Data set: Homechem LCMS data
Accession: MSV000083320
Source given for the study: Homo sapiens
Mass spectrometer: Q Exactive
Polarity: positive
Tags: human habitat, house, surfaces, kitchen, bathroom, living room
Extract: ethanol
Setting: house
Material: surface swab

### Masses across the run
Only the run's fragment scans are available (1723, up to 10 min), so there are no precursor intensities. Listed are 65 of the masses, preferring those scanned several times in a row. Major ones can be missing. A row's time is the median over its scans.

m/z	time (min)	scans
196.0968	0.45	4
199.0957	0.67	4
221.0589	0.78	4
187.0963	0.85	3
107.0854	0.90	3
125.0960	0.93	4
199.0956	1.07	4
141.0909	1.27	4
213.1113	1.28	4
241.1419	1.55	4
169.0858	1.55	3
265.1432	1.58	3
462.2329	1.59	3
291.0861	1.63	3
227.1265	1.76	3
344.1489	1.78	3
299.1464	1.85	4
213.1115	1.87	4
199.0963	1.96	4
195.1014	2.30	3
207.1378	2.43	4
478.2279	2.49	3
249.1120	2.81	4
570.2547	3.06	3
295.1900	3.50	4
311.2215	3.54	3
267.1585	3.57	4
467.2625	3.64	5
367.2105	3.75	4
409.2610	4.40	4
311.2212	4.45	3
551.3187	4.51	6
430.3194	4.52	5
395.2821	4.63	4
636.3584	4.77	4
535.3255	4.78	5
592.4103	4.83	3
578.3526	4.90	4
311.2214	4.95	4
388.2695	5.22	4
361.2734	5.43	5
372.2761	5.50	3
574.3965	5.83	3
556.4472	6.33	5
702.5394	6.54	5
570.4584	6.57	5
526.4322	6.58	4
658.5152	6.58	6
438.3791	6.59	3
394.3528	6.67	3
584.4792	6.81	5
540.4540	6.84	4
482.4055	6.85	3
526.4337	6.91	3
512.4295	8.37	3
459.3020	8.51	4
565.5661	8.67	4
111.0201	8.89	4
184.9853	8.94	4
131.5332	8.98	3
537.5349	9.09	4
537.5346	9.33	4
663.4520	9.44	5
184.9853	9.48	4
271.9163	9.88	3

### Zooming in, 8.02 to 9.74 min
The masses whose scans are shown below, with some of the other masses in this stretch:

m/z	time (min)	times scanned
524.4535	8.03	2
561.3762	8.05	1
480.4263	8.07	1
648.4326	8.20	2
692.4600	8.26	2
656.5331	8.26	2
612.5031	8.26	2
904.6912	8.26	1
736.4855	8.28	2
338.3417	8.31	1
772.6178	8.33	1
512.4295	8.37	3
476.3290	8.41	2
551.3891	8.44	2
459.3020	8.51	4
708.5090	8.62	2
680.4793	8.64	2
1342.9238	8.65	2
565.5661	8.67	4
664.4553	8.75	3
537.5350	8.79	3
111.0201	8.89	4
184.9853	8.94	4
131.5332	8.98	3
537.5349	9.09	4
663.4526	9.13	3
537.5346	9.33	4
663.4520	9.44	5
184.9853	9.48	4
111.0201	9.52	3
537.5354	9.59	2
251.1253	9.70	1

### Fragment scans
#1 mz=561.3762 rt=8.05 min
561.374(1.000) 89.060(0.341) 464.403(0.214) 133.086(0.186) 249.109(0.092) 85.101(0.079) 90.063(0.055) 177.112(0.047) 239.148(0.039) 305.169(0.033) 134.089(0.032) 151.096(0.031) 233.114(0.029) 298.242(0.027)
Likely formula C31H54O7 ([M+Na]+, ion C31H54NaO7+). Class: Glycerolipids. This ion alone may not settle the call.
Fragment ions:
- 561.374 = precursor
- 249.109 = C12H18NaO4+
- 239.148 = C10H23O6+
- 233.114 = C12H18NaO3+
- 151.096 = C6H15O4+
- 85.101 = C6H13+

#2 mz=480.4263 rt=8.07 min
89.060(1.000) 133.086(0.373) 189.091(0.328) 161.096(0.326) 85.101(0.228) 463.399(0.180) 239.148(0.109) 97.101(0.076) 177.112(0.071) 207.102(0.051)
Likely formula C26H54O6 ([M+NH4]+, ion C26H58NO6+). Class: Organooxygen compounds.
Ranked candidates for C26H54O6 [M+NH4]+:
- 2-[2-[2-[2-(2-hexadecoxyethoxy)ethoxy]ethoxy]ethoxy]ethanol, CCCCCCCCCCCCCCCCOCCOCCOCCOCCOCCO: 48%
- none of these: 52%
Fragment ions:
- 463.399 = C26H55O6+ (NH3 lost)
- 239.148 = C10H23O6+
- 161.096 = C11H13O+
- 97.101 = C7H13+
- 85.101 = C6H13+

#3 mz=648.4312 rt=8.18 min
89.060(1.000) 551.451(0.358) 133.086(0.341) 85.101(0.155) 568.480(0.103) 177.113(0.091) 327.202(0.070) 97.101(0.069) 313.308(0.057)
Likely formula C30H62O11S ([M+NH4]+, ion C30H66NO11S+).
Ranked candidates for C30H62O11S [M+NH4]+:
- CCCCCCCCCCCCCCCCOCCOCCOCCOCCOCCOCCOCCOS(=O)(=O)O: 50%
- none of these: 50%
Fragment ions:
- 551.451 = C30H63O8+ (H3NO3S lost)
- 327.202 = C14H31O8+
- 177.113 = C8H17O4+
- 133.086 = C6H13O3+
- 97.101 = C7H13+
- 89.060 = C4H9O2+
- 85.101 = C6H13+

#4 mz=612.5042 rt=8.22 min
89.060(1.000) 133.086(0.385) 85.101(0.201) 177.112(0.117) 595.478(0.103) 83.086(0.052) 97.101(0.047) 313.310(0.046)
[M+NH4]+ of C32H66O9; a weak lead is CCCCCCCCCCCCCCCCOCCOCCOCCOCCOCCOCCOCCOCCO or something close to it.
Fragment ions:
- 595.478 = C32H67O9+ (NH3 lost)
- 313.310 = C20H41O2+
- 97.101 = C7H13+
- 85.101 = C6H13+
- 83.086 = C6H11+

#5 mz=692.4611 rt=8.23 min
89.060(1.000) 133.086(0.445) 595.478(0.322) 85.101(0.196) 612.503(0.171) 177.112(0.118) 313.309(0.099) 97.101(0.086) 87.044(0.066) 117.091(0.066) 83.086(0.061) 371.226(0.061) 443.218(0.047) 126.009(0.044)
Mass differences fit SO3 to 612.503. Fragments with one fitting formula: 133.086 C6H13O3+, 117.091 C6H13O2+, 97.101 C7H13+, 89.060 C4H9O2+, 87.044 C4H7O2+, 85.101 C6H13+, 83.086 C6H11+. Often a marker: 133.086 (polyethylene glycol unit), 89.060 (polyethylene glycol unit); isomers are possible.

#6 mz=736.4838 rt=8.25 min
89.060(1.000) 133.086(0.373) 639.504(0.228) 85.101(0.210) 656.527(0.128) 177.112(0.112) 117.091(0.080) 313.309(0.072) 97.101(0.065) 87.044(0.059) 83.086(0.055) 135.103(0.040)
[M+NH4]+ of C34H70O13S; a weak lead is CCCCCCCCCCCCCCCCOCCOCCOCCOCCOCCOCCOCCOCCOCCOS(=O)(=O)O or something close to it.
Fragment ions:
- 639.504 = C34H71O10+ (H3NO3S lost)
- 313.309 = C20H41O2+
- 177.112 = C8H17O4+
- 133.086 = C6H13O3+
- 117.091 = C6H13O2+
- 97.101 = C7H13+
- 89.060 = C4H9O2+
- 87.044 = C4H7O2+
- 85.101 = C6H13+
- 83.086 = C6H11+

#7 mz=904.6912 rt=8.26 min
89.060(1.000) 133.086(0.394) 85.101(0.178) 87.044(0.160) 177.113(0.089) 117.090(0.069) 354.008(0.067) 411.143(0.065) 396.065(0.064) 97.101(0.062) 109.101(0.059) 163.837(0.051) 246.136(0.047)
Likely formula C46H94O15 ([M+NH4]+, ion C46H98NO15+). Class: Organooxygen compounds.
Ranked candidates for C46H94O15 [M+NH4]+:
- CCCCCCCCCCCCCCCCCCOCCOCCOCCOCCOCCOCCOCCOCCOCCOCCOCCOCCOCCOCCO: 48%
- none of these: 52%
Fragment ions:
- 177.113 = C8H17O4+
- 133.086 = C6H13O3+
- 117.090 = C6H13O2+
- 109.101 = C8H13+
- 97.101 = C7H13+
- 89.060 = C4H9O2+
- 87.044 = C4H7O2+
- 85.101 = C6H13+

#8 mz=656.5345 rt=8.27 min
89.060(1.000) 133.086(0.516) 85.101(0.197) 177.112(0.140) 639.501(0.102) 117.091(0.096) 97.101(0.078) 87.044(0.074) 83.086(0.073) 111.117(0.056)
Fragments with one fitting formula: 133.086 C6H13O3+, 117.091 C6H13O2+, 111.117 C8H15+, 97.101 C7H13+, 89.060 C4H9O2+, 87.044 C4H7O2+, 85.101 C6H13+, 83.086 C6H11+. Often a marker: 133.086 (polyethylene glycol unit), 89.060 (polyethylene glycol unit); isomers are possible.

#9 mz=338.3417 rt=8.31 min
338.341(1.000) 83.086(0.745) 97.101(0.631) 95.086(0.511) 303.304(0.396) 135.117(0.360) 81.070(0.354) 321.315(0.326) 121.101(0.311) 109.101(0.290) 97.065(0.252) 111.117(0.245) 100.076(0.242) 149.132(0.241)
Likely formula C22H43NO ([M+H]+, ion C22H44NO+). Class: Fatty Acyls.
Fragment ions:
- 338.341 = precursor
- 321.315 = C22H41O+ (NH3 lost)
- 303.304 = C22H39+ (H2O + NH3 lost)
- 149.132 = C11H17+
- 135.117 = C10H15+
- 111.117 = C8H15+
- 109.101 = C8H13+
- 100.076 = C5H10NO+
- 97.101 = C7H13+
- 97.065 = C6H9O+
- 95.086 = C7H11+
- 83.086 = C6H11+
- 81.070 = C6H9+

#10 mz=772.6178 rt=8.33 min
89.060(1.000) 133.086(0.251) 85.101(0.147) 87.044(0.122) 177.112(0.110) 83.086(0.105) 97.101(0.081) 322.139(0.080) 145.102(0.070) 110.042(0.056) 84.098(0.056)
Likely formula C40H82O12 ([M+NH4]+, ion C40H86NO12+). Class: Organooxygen compounds.
Ranked candidates for C40H82O12 [M+NH4]+:
- CCCCCCCCCCCCCCCCCCOCCOCCOCCOCCOCCOCCOCCOCCOCCOCCOCCO: 51%
- none of these: 49%
Fragment ions:
- 177.112 = C8H17O4+
- 145.102 = C11H13+
- 133.086 = C6H13O3+
- 97.101 = C7H13+
- 89.060 = C4H9O2+
- 87.044 = C4H7O2+
- 85.101 = C6H13+
- 83.086 = C6H11+

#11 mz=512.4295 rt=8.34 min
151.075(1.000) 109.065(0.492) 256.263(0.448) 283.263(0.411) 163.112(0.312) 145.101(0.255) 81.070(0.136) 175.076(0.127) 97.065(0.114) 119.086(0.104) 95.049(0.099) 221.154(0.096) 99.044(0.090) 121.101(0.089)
Ion formula probably C30H58NO5+. This ion alone may not settle the call.
Fragment ions:
- 283.263 = C18H35O2+
- 256.263 = C16H34NO+
- 221.154 = C14H21O2+
- 175.076 = C11H11O2+
- 163.112 = C11H15O+
- 151.075 = C9H11O2+
- 145.101 = C11H13+
- 119.086 = C9H11+
- 109.065 = C7H9O+
- 99.044 = C5H7O2+
- 97.065 = C6H9O+
- 95.049 = C6H7O+
- 81.070 = C6H9+

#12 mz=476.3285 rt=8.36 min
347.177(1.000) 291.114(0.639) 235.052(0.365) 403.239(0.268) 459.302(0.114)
Tentatively bis(2,4-ditert-butylphenyl) hydrogen phosphite, CC(C)(C)c1ccc(OP(O)Oc2ccc(C(C)(C)C)cc2C(C)(C)C)c(C(C)(C)C)c1 (C28H43O3P, [M+NH4]+). Class: Benzene and substituted derivatives.
Ranked candidates for C28H43O3P [M+NH4]+:
- bis(2,4-ditert-butylphenyl) hydrogen phosphite, CC(C)(C)c1ccc(OP(O)Oc2ccc(C(C)(C)C)cc2C(C)(C)C)c(C(C)(C)C)c1: 57%
- none of these: 43%
Fragment ions:
- 459.302 = C28H44O3P+ (NH3 lost)
- 403.239 = C24H36O3P+ (C4H11N lost)
- 347.177 = C20H28O3P+
- 291.114 = C16H20O3P+
- 235.052 = C12H12O3P+

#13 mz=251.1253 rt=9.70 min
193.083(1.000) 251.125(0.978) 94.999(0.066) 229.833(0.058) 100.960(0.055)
Composition C12H20NaO4+; not identified further.
Fragment ions:
- 251.125 = precursor
- 193.083 = C9H14NaO3+ (C3H6O lost)

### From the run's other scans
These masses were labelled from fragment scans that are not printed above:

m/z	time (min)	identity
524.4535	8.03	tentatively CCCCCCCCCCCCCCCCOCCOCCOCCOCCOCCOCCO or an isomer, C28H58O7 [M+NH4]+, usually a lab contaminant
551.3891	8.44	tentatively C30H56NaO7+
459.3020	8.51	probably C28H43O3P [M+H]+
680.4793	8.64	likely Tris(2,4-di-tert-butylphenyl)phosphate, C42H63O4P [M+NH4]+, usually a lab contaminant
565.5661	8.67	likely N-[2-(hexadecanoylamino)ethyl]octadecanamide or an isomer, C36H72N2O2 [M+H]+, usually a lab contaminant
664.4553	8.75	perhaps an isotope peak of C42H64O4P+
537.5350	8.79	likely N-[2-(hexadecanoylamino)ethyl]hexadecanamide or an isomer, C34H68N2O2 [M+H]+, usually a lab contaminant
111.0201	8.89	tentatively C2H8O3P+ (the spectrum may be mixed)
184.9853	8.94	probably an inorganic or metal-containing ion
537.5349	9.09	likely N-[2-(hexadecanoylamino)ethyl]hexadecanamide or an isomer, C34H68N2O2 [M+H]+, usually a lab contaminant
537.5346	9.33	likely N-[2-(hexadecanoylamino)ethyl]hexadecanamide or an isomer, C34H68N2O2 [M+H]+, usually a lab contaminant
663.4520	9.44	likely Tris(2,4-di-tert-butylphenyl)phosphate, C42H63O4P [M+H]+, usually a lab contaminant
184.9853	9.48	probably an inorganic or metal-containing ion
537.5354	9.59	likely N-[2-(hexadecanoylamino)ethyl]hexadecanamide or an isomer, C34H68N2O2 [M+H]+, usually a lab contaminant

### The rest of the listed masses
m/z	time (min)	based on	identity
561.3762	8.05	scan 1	probably C31H54O7 [M+Na]+
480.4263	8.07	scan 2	probably C26H54O6 [M+NH4]+, in a PEG-type series, so probably a contaminant
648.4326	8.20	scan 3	probably C30H62O11S [M+NH4]+
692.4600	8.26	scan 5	unassigned
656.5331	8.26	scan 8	unassigned
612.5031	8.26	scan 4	tentatively CCCCCCCCCCCCCCCCOCCOCCOCCOCCOCCOCCOCCOCCO or an isomer, C32H66O9 [M+NH4]+, usually a lab contaminant
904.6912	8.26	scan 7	probably C46H94O15 [M+NH4]+
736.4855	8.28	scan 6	tentatively CCCCCCCCCCCCCCCCOCCOCCOCCOCCOCCOCCOCCOCCOCCOS(=O)(=O)O or an isomer, C34H70O13S [M+NH4]+, usually a lab contaminant
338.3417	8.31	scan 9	probably C22H43NO [M+H]+
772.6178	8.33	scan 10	probably C40H82O12 [M+NH4]+
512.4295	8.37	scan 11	tentatively C30H58NO5+
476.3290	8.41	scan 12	tentatively bis(2,4-ditert-butylphenyl) hydrogen phosphite, C28H43O3P [M+NH4]+, usually a lab contaminant
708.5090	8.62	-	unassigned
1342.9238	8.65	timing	probably [2M+NH4]+ of the molecule that gives 680.4793 (likely Tris(2,4-di-tert-butylphenyl)phosphate), usually a lab contaminant
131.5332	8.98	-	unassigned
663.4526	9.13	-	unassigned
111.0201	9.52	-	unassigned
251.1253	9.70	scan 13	C12H20NaO4+

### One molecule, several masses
- At 8.64 min, 2 masses probably come from one molecule, likely Tris(2,4-di-tert-butylphenyl)phosphate (C42H63O4P), usually a lab contaminant: 680.4793 [M+NH4]+ and 1342.9238 [2M+NH4]+.